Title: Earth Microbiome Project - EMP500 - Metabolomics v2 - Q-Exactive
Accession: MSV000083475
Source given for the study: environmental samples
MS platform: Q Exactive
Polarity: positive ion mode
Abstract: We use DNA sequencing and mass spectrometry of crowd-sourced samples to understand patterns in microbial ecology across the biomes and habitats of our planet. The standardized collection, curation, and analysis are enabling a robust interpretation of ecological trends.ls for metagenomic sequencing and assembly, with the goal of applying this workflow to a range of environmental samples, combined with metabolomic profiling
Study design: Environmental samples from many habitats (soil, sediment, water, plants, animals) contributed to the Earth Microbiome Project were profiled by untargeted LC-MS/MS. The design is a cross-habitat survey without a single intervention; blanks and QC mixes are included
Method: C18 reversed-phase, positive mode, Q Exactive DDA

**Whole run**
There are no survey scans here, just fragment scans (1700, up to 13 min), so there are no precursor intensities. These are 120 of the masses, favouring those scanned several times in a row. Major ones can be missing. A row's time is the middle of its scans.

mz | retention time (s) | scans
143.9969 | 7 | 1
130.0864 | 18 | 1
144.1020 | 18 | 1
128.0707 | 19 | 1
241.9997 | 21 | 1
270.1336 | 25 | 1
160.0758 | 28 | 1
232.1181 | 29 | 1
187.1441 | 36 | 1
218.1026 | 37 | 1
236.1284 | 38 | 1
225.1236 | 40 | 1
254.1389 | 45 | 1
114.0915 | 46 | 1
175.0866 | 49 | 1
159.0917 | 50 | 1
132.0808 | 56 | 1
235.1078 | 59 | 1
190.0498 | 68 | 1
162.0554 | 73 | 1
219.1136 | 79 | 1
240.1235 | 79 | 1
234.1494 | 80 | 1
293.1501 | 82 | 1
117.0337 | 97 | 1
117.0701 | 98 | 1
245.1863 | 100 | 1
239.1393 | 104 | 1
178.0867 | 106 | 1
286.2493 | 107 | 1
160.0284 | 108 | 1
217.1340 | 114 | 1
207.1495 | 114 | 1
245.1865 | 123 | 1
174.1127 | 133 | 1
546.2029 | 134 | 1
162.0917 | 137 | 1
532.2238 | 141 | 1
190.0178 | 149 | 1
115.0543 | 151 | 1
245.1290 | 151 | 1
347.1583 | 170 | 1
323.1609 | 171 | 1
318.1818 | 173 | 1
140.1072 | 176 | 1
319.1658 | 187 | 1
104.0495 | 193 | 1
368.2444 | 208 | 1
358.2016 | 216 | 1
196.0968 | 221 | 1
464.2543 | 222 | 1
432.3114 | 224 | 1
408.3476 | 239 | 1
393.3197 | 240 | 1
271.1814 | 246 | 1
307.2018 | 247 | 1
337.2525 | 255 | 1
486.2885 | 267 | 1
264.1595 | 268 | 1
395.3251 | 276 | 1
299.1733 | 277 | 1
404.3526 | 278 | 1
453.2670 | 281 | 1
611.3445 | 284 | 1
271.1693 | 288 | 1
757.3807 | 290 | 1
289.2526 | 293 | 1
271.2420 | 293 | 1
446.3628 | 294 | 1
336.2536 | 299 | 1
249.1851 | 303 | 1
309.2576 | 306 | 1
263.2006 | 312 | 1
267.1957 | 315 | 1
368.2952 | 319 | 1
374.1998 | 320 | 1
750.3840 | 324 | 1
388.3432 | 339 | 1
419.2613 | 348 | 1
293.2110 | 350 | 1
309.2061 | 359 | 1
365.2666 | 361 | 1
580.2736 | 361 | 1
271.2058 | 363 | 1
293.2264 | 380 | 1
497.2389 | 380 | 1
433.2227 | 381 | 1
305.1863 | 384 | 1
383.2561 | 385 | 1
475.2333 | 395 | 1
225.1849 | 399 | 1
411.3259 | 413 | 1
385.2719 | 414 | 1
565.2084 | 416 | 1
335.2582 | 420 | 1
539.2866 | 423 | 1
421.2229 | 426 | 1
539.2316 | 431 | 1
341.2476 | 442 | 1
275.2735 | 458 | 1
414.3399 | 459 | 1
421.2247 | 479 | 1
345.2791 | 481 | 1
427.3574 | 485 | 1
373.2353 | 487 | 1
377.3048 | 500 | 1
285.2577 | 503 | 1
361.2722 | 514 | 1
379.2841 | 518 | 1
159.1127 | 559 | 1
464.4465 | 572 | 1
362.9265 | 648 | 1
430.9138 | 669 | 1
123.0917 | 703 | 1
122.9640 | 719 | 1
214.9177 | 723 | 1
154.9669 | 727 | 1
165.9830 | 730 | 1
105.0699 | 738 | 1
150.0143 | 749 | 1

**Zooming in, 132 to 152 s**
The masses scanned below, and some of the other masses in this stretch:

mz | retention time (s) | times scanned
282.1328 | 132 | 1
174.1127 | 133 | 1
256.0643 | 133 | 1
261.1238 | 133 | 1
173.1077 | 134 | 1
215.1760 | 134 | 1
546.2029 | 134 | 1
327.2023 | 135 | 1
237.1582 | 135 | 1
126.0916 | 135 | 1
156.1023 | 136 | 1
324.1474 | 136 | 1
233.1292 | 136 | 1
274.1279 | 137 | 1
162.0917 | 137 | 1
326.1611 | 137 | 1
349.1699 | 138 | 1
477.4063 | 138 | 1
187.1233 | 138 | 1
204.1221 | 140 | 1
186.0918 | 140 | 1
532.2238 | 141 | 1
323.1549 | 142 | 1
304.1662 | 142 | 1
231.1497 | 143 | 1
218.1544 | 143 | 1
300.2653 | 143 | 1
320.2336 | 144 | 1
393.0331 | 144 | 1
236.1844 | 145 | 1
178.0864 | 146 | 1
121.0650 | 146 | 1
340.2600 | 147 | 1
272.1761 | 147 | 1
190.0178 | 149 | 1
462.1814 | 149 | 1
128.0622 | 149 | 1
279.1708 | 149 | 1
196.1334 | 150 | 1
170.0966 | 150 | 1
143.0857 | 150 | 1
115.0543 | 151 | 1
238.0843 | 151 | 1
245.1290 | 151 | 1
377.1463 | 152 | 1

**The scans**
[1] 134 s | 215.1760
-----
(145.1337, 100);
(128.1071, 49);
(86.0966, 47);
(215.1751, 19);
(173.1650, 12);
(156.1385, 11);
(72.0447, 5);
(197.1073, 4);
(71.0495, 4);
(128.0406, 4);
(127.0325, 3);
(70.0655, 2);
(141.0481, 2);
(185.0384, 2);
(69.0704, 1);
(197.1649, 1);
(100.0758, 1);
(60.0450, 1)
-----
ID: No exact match. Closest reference: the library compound, CCC(=O)NCCCCCNC(C)=O ([M+H]+ 201.1598), shifted by +14.0157 (+CH2). So [M+H]+ of C11H22N2O2. Suggests one more CH2 (methylated form or homolog).
Peak formulas, by exact mass: 60.0450: C2H6NO+; 69.0704: C5H9+; 70.0655: C4H8N+; 71.0495: C4H7O+; 72.0447: C3H6NO+; 86.0966: C5H12N+; 100.0758: C5H10NO+; 128.1071: C7H14NO+ loss of C4H9NO; 145.1337: C7H17N2O+ loss of C4H6O; 156.1385: C9H18NO+ loss of C2H5NO; 173.1650: C9H21N2O+ loss of C2H2O; 197.1649: C11H21N2O+ loss of H2O; 215.1751: C11H23N2O2+ (precursor)

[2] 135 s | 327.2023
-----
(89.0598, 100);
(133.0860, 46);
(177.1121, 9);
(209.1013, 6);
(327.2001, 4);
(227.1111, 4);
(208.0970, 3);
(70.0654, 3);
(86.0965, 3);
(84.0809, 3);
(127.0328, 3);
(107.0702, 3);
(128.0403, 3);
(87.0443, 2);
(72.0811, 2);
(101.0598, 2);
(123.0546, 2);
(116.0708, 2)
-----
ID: C14H30O8, seen as [M+H]+; assigned to heptaethylene glycol, OCCOCCOCCOCCOCCOCCOCCO. (p = 0.94).
Peak formulas, by exact mass: 89.0598: C4H9O2+ (piece *CCOCCO); 133.0860: C6H13O3+ (piece *CCOCCOCCO); 177.1121: C8H17O4+ (piece *CCOCCOCCOCCO); 209.1013: C8H17O6+; 327.2001: C14H31O8+ (precursor)
Possible structures for C14H30O8 [M+H]+ (probability): heptaethylene glycol, OCCOCCOCCOCCOCCOCCOCCO: 94%; not listed: 6%

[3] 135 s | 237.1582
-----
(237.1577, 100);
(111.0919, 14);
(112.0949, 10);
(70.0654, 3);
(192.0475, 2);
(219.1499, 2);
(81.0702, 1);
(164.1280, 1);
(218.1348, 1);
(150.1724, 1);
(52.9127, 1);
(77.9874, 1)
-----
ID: Elutes with scan 1, and together they fit one molecule, C11H22N2O2, as [M+H]+ there and [M+Na]+ here. The ion is then C11H22N2NaO2+.
Peak formulas, by exact mass: 70.0654: C4H8N+; 81.0702: C6H9+; 111.0919: C6H11N2+; 237.1577: C11H22N2NaO2+ (precursor)

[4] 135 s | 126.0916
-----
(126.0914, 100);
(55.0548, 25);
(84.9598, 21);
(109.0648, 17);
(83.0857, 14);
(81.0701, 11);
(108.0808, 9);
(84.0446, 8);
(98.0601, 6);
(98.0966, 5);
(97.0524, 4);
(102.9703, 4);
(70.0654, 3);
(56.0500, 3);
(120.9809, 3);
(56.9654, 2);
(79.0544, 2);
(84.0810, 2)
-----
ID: C7H12NO+; most likely C7H11NO as [M+H]+. No structure assigned. (p = 0.93).
Peak formulas, by exact mass: 55.0548: C4H7+ loss of C3H5NO; 56.0500: C3H6N+ loss of C4H6O; 70.0654: C4H8N+ loss of C3H4O; 79.0544: C6H7+ loss of CH5NO; 81.0701: C6H9+ loss of CH3NO; 83.0857: C6H11+ loss of HNCO; 84.0446: C4H6NO+ loss of C3H6; 84.0810: C5H10N+ loss of C2H2O; 98.0601: C5H8NO+ loss of C2H4; 98.0966: C6H12N+ loss of CO; 108.0808: C7H10N+ loss of H2O; 109.0648: C7H9O+ loss of NH3; 126.0914: C7H12NO+ (precursor)
Possible structures for C7H11NO [M+H]+ (probability): cyclohexyl isocyanate, O=C=NC1CCCCC1: 18%; 3-isocyanatohex-1-ene, C=CC(CCC)N=C=O: 7%; 1-isocyanatohex-3-ene, CCC=CCCN=C=O: 6%; not listed: 69%

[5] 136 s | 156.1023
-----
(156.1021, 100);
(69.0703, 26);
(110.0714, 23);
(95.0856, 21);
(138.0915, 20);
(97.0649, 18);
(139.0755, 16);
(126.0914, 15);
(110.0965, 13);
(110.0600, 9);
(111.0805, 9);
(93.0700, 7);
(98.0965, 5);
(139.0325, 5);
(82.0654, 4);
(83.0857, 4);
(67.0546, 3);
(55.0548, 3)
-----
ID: Composition C8H14NO2+; not identified further. (p = 0.91).
Peak formulas, by exact mass: 55.0548: C4H7+; 67.0546: C5H7+ loss of C3H7NO2; 69.0703: C5H9+ loss of C3H5NO2; 82.0654: C5H8N+ loss of C3H6O2; 83.0857: C6H11+ loss of C2H3NO2; 93.0700: C7H9+ loss of CH5NO2; 95.0856: C7H11+ loss of CH3NO2; 97.0649: C6H9O+ loss of C2H5NO; 98.0965: C6H12N+ loss of C2H2O2; 110.0600: C6H8NO+ loss of C2H6O; 110.0965: C7H12N+ loss of CH2O2; 111.0805: C7H11O+ loss of CH3NO; 126.0914: C7H12NO+ loss of CH2O; 138.0915: C8H12NO+ loss of H2O; 139.0755: C8H11O2+ loss of NH3; 156.1021: C8H14NO2+ (precursor)

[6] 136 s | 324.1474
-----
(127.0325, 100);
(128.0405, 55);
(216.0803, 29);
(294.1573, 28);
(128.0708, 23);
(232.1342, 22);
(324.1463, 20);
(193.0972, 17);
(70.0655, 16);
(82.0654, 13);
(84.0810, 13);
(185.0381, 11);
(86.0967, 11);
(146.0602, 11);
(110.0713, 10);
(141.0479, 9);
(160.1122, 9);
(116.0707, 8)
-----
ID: Low-mass fragments fit 160.1122 C11H14N+, 128.0708 C6H10NO2+, 116.0707 C5H10NO2+, 110.0713 C5H8N3+, 86.0967 C5H12N+, 84.0810 C5H10N+, 82.0654 C5H8N+, 70.0655 C4H8N+.

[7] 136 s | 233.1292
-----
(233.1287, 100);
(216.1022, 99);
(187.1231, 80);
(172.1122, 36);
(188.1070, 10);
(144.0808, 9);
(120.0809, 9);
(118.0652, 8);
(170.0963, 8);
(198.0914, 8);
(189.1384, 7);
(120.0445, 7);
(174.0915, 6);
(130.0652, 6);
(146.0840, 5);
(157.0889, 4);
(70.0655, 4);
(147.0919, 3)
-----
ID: Composition C13H17N2O2+; not identified further. (p = 0.99).
Peak formulas, by exact mass: 118.0652: C8H8N+; 120.0445: C7H6NO+; 120.0809: C8H10N+; 130.0652: C9H8N+; 144.0808: C10H10N+ loss of C3H7NO2; 170.0963: C12H12N+ loss of CH5NO2; 172.1122: C12H14N+ loss of CH3NO2; 174.0915: C11H12NO+ loss of C2H5NO; 187.1231: C12H15N2+ loss of CH2O2; 188.1070: C12H14NO+ loss of CH3NO; 189.1384: C12H17N2+ loss of CO2; 198.0914: C13H12NO+ loss of H2O + NH3; 216.1022: C13H14NO2+ loss of NH3; 233.1287: C13H17N2O2+ (precursor)

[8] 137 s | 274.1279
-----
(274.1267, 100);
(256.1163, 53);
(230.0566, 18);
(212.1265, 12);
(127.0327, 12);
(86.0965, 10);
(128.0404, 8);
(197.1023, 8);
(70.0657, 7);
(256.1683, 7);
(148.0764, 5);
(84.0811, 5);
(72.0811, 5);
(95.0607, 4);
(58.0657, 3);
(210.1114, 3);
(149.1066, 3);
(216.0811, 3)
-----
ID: Mass differences fit H2O to 256.1163. Low-mass fragments fit 95.0607 C5H7N2+, 86.0965 C5H12N+, 84.0811 C5H10N+, 72.0811 C4H10N+, 70.0657 C4H8N+, 58.0657 C3H8N+.

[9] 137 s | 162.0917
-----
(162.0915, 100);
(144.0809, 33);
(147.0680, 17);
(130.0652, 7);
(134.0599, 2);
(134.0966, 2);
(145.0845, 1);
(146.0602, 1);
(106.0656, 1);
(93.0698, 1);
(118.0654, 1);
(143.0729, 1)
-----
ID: C10H12NO+; most likely C10H11NO as [M+H]+. No structure assigned. (p = 0.82).
Peak formulas, by exact mass: 130.0652: C9H8N+ loss of CH4O; 134.0599: C8H8NO+ loss of C2H4; 134.0966: C9H12N+ loss of CO; 144.0809: C10H10N+ loss of H2O; 147.0680: C9H9NO+•; 162.0915: C10H12NO+ (precursor)

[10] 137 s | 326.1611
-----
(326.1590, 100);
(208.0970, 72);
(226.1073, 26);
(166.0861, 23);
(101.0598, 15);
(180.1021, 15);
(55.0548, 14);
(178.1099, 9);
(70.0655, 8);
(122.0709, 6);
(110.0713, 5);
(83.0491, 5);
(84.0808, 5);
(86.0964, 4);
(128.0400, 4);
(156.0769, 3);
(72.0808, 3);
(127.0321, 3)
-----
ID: Ion formula probably C16H24NO6+. (p = 0.64).
Peak formulas, by exact mass: 55.0548: C4H7+; 70.0655: C4H8N+; 72.0808: C4H10N+; 83.0491: C5H7O+; 84.0808: C5H10N+; 86.0964: C5H12N+; 101.0598: C5H9O2+; 166.0861: C9H12NO2+; 180.1021: C10H14NO2+; 208.0970: C11H14NO3+; 226.1073: C11H16NO4+; 326.1590: C16H24NO6+ (precursor)

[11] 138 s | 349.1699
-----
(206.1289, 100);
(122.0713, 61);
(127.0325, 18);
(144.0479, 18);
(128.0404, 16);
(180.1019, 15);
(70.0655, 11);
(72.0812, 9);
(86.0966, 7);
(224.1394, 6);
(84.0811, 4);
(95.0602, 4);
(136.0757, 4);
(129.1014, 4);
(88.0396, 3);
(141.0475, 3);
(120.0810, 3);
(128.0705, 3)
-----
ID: Low-mass fragments fit 122.0713 C6H8N3+, 86.0966 C5H12N+, 72.0812 C4H10N+, 70.0655 C4H8N+.

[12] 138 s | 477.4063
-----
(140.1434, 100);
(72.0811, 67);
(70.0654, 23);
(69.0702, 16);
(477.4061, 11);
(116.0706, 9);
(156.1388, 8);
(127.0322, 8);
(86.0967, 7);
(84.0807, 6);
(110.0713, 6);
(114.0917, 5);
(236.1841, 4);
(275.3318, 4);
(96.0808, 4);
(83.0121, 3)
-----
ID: Low-mass fragments fit 156.1388 C9H18NO+, 140.1434 C9H18N+, 116.0706 C5H10NO2+, 114.0917 C6H12NO+, 110.0713 C5H8N3+, 86.0967 C5H12N+, 84.0807 C5H10N+, 72.0811 C4H10N+, 70.0654 C4H8N+, 69.0702 C5H9+. Formula candidates: C29H53N2O3+, score 0.50.

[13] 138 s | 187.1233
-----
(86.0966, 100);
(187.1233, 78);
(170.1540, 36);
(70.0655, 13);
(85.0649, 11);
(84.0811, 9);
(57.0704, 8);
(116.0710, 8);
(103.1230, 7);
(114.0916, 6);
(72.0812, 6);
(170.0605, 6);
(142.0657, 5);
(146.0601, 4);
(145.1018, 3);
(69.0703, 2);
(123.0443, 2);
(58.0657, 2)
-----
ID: Ion formula probably C12H15N2+.

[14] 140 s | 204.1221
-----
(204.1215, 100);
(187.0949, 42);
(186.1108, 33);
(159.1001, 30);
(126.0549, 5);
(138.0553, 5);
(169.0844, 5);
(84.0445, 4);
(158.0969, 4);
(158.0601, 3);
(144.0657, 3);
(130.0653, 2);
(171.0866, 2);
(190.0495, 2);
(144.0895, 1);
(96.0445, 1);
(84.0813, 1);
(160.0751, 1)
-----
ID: Mass differences fit NH3 to 187.0949, H2O to 186.1108, H2O + NH3 to 169.0844, CH3NO to 159.1001. Low-mass fragments fit 144.0657 C6H10NO3+, 84.0445 C4H6NO+.

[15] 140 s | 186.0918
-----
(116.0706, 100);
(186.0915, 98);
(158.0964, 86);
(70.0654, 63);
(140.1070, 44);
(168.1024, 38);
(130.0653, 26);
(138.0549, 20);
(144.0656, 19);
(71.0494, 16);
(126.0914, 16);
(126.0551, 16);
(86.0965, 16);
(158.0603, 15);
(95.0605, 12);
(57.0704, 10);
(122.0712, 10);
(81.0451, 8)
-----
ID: Mass differences fit CO to 158.0964, C2H4 to 158.0603. Low-mass fragments fit 158.0964 C11H12N+, 130.0653 C9H8N+.

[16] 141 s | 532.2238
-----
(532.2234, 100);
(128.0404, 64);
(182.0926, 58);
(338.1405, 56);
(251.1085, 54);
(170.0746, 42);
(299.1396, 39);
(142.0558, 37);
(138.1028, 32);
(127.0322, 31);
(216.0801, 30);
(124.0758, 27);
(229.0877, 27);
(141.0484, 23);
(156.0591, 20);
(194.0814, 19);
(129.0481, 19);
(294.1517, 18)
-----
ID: Low-mass fragments fit 138.1028 C7H12N3+, 124.0758 C7H10NO+.

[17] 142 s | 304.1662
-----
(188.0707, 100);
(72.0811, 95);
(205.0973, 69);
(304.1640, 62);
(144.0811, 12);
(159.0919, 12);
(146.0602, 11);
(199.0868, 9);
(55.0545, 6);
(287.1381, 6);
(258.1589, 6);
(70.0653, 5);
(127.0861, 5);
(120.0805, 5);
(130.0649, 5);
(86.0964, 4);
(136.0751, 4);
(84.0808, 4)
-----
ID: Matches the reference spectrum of Val-trp. Formula C16H21N3O3, ion [M+H]+, structure CC(C)C(N)C(=O)NC(Cc1c[nH]c2ccccc12)C(=O)O.
Peak formulas, by exact mass: 55.0545: C4H7+; 70.0653: C4H8N+; 72.0811: C4H10N+ valine immonium; 84.0808: C5H10N+; 86.0964: C5H12N+; 120.0805: C8H10N+; 127.0861: C6H11N2O+; 130.0649: C9H8N+ indolylmethyl (quinolinium); 136.0751: C8H10NO+; 144.0811: C10H10N+; 146.0602: C9H8NO+; 159.0919: C10H11N2+ tryptophan immonium; 188.0707: C11H10NO2+ (piece *C(Cc1c[nH]c2ccccc12)C(=O)O); 205.0973: C11H13N2O2+ (piece *NC(Cc1c[nH]c2ccccc12)C(=O)O); 304.1640: C16H22N3O3+ (precursor)

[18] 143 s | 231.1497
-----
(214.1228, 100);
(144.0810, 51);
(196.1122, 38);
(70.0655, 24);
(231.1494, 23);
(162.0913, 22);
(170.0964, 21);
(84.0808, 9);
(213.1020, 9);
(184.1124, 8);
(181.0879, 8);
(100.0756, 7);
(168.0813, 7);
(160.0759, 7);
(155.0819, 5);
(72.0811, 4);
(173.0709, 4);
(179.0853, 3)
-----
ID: C14H19N2O+; most likely C14H18N2O as [M+H]+. No structure assigned. (p = 0.94). Likely class: Indoles and derivatives.
Peak formulas, by exact mass: 70.0655: C4H8N+; 72.0811: C4H10N+; 84.0808: C5H10N+; 100.0756: C5H10NO+; 144.0810: C10H10N+ loss of C4H9NO; 160.0759: C10H10NO+ loss of C4H9N; 162.0913: C10H12NO+ loss of C4H7N; 168.0813: C12H10N+; 170.0964: C12H12N+ loss of C2H7NO; 184.1124: C13H14N+ loss of CH5NO; 196.1122: C14H14N+ loss of H2O + NH3; 214.1228: C14H16NO+ loss of NH3; 231.1494: C14H19N2O+ (precursor)

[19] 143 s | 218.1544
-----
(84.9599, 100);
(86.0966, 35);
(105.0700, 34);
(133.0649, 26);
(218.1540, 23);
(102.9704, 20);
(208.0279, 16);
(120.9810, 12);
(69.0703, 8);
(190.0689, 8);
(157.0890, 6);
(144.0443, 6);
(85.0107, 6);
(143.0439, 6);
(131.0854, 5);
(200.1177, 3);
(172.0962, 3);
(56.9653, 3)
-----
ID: Ion formula probably C14H20NO+. Another ion of the same compound would help confirm this.

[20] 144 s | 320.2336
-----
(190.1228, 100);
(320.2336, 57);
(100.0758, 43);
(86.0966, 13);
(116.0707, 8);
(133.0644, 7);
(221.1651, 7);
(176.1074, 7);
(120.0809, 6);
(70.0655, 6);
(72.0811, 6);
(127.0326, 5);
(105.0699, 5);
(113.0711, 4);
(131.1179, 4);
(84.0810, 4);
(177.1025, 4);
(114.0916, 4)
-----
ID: Ion formula probably C18H30N3O2+. (p = 0.62).
Peak formulas, by exact mass: 70.0655: C4H8N+; 72.0811: C4H10N+; 86.0966: C5H12N+; 100.0758: C5H10NO+; 105.0699: C8H9+; 113.0711: C5H9N2O+; 116.0707: C5H10NO2+; 120.0809: C8H10N+; 133.0644: C9H9O+; 176.1074: C11H14NO+; 190.1228: C12H16NO+; 221.1651: C13H21N2O+ loss of C5H9NO; 320.2336: C18H30N3O2+ (precursor)

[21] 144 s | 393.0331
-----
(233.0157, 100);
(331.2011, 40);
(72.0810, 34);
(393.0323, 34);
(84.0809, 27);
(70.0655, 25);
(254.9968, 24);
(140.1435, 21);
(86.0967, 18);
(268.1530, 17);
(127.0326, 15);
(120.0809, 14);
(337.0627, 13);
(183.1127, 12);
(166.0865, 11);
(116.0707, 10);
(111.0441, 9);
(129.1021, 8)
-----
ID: Low-mass fragments fit 166.0865 C9H12NO2+, 140.1435 C9H18N+, 129.1021 C6H13N2O+, 120.0809 C8H10N+, 116.0707 C5H10NO2+, 111.0441 C6H7O2+, 86.0967 C5H12N+, 84.0809 C5H10N+, 72.0810 C4H10N+, 70.0655 C4H8N+.

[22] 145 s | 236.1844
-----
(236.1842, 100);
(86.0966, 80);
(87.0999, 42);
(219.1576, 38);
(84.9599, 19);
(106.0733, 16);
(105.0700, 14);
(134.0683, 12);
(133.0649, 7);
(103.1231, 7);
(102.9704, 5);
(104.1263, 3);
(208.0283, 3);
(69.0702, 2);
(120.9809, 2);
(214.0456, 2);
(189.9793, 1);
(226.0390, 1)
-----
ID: Composition C14H23N2O+; not identified further. What was isolated is the M+1 isotope of that ion.

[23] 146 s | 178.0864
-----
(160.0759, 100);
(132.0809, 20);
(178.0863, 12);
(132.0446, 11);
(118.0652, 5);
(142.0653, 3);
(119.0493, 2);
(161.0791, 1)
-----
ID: C10H12NO2+; most likely C10H11NO2 as [M+H]+. No structure assigned. (p = 0.90).
Peak formulas, by exact mass: 118.0652: C8H8N+ loss of C2H4O2; 132.0446: C8H6NO+ loss of C2H6O; 132.0809: C9H10N+ loss of CH2O2; 160.0759: C10H10NO+ loss of H2O; 178.0863: C10H12NO2+ (precursor)
Possible structures for C10H11NO2 [M+H]+ (probability): 3-(2-hydroxyethyl)-1,3-dihydroindol-2-one, O=C1Nc2ccccc2C1CCO: 6%; 3-hydroxy-1,3,4,5-tetrahydro-1-benzazepin-2-one, O=C1Nc2ccccc2CCC1O: 6%; 3a-Hydroxyfuroindoline, OC12CCOC1Nc1ccccc12: 4%; CC1c2ccccc2NC(=O)C1O (in silico): 3%; not listed: 81%

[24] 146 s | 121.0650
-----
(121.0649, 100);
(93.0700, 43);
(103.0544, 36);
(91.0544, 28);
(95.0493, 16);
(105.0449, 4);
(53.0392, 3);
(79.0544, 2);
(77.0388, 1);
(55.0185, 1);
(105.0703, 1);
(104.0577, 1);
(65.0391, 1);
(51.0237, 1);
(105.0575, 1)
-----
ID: Composition C8H9O+; not identified further. (p = 1.00).
Peak formulas, by exact mass: 53.0392: C4H5+ loss of C4H4O; 91.0544: C7H7+ loss of CH2O; 93.0700: C7H9+ loss of CO; 95.0493: C6H7O+ loss of C2H2; 103.0544: C8H7+ loss of H2O; 121.0649: C8H9O+ (precursor)

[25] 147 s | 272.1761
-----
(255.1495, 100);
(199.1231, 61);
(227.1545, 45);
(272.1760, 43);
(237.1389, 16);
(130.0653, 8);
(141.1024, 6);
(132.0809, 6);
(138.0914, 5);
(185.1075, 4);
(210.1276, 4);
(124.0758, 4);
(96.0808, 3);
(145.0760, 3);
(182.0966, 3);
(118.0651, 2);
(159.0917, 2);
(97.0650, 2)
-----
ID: Composition C16H22N3O+; not identified further. (p = 0.96).
Peak formulas, by exact mass: 130.0653: C9H8N+; 132.0809: C9H10N+; 138.0914: C8H12NO+; 141.1024: C7H13N2O+; 199.1231: C13H15N2+ loss of C3H7NO; 227.1545: C15H19N2+ loss of CH3NO; 237.1389: C16H17N2+ loss of H2O + NH3; 255.1495: C16H19N2O+ loss of NH3; 272.1760: C16H22N3O+ (precursor)

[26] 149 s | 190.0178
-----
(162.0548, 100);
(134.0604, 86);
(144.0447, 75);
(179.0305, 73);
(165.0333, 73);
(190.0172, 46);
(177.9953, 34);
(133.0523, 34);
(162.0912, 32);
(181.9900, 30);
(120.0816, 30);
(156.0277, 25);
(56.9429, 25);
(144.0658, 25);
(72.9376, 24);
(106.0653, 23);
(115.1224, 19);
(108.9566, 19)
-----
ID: No annotation.

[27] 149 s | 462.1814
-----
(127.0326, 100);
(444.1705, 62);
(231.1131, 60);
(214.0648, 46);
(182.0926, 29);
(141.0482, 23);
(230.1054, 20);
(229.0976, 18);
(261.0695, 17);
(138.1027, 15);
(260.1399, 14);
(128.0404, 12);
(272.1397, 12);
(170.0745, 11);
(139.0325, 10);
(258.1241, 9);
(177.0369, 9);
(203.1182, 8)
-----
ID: Mass differences fit H2O to 444.1705. Low-mass fragments fit 138.1027 C7H12N3+. Formula candidates: C21H28N5O5S+, score 0.26.

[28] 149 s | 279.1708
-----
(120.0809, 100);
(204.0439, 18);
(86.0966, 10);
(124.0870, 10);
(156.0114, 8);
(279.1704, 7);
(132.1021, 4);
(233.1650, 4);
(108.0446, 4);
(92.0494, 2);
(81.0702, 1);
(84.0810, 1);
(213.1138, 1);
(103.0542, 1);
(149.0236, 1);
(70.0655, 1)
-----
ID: C15H23N2O3+; most likely C15H22N2O3 as [M+H]+. No structure assigned. (p = 0.99).
Peak formulas, by exact mass: 86.0966: C5H12N+; 120.0809: C8H10N+; 132.1021: C6H14NO2+; 233.1650: C14H21N2O+ loss of CH2O2; 279.1704: C15H23N2O3+ (precursor)
Possible structures for C15H22N2O3 [M+H]+ (probability): H-Phe-Leu-OH, CC(C)CC(NC(=O)C(N)Cc1ccccc1)C(=O)O: 6%; Phenylalanylisoleucine, CCC(C)C(NC(=O)C(N)Cc1ccccc1)C(=O)O: 4%; not listed: 90%

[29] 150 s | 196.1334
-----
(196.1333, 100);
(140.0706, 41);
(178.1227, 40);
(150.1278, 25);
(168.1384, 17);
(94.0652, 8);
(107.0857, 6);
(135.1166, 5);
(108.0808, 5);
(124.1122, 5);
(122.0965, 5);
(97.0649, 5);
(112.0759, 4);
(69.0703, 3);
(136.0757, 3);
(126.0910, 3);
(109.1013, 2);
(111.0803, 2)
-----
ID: Composition C11H18NO2+; not identified further. (p = 1.00).
Peak formulas, by exact mass: 69.0703: C5H9+; 94.0652: C6H8N+; 97.0649: C6H9O+ loss of C5H9NO; 107.0857: C8H11+ loss of C3H7NO2; 108.0808: C7H10N+ loss of C4H8O2; 109.1013: C8H13+ loss of C3H5NO2; 111.0803: C7H11O+ loss of C4H7NO; 112.0759: C6H10NO+ loss of C5H8O; 122.0965: C8H12N+ loss of C3H6O2; 124.1122: C8H14N+ loss of C3H4O2; 126.0910: C7H12NO+ loss of C4H6O; 135.1166: C10H15+ loss of CH3NO2; 136.0757: C8H10NO+ loss of C3H8O; 140.0706: C7H10NO2+ loss of C4H8; 150.1278: C10H16N+ loss of CH2O2; 168.1384: C10H18NO+ loss of CO; 178.1227: C11H16NO+ loss of H2O; 196.1333: C11H18NO2+ (precursor)

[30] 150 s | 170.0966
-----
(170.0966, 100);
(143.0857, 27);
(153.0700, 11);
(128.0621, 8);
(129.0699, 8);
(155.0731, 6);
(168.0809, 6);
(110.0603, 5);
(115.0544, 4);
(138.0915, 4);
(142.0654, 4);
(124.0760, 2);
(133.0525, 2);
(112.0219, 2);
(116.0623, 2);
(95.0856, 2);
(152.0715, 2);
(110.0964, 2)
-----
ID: Composition C12H12N+; not identified further. (p = 1.00).
Peak formulas, by exact mass: 115.0544: C9H7+ loss of C3H5N; 128.0621: C10H8+•; 129.0699: C10H9+ loss of C2H3N; 142.0654: C10H8N+ loss of C2H4; 143.0857: C11H11+ loss of HCN; 153.0700: C12H9+ loss of NH3; 155.0731: C11H9N+•; 170.0966: C12H12N+ (precursor)

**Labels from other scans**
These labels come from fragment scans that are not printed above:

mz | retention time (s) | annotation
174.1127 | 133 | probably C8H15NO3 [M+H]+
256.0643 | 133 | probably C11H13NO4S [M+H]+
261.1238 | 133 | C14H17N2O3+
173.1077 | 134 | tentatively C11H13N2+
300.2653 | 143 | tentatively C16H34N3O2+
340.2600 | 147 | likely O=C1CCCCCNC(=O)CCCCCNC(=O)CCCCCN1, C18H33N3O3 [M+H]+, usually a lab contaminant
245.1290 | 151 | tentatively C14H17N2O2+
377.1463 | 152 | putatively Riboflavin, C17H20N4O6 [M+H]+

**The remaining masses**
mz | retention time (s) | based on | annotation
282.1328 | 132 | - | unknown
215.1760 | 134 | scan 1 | probably C11H22N2O2 [M+H]+
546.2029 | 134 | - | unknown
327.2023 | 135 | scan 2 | heptaethylene glycol, C14H30O8 [M+H]+, usually a lab contaminant
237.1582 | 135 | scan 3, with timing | probably [M+Na]+ of the molecule that gives 215.1760 (C11H22N2O2)
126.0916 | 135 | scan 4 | probably C7H11NO [M+H]+
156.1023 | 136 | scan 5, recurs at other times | C8H14NO2+ (perhaps background, or a peak's tail)
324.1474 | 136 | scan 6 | unknown
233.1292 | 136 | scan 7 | C13H17N2O2+
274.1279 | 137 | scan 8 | unknown
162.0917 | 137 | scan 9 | probably C10H11NO [M+H]+
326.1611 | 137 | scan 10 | tentatively C16H24NO6+
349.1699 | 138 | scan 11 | unknown
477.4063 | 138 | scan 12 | unknown
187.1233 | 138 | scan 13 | tentatively C12H15N2+
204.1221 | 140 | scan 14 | unknown
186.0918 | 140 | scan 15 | unknown
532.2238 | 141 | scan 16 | unknown
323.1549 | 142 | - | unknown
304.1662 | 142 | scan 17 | putatively Val-trp, C16H21N3O3 [M+H]+
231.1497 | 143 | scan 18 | probably C14H18N2O [M+H]+
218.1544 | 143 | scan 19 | tentatively C14H20NO+
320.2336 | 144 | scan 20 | tentatively C18H30N3O2+
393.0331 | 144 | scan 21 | unknown
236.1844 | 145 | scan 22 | perhaps an isotope peak of C14H23N2O+
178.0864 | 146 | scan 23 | probably C10H11NO2 [M+H]+
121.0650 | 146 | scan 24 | C8H9O+
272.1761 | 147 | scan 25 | C16H22N3O+
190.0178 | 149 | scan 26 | unknown
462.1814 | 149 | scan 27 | unknown
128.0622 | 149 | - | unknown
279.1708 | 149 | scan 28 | probably C15H22N2O3 [M+H]+
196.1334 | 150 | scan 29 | C11H18NO2+
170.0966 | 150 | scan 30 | C12H12N+
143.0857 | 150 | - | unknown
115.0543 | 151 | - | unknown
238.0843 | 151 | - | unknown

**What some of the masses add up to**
- At 134 s, 2 masses probably come from one molecule, C11H22N2O2: 215.1760 [M+H]+ and 237.1582 [M+Na]+.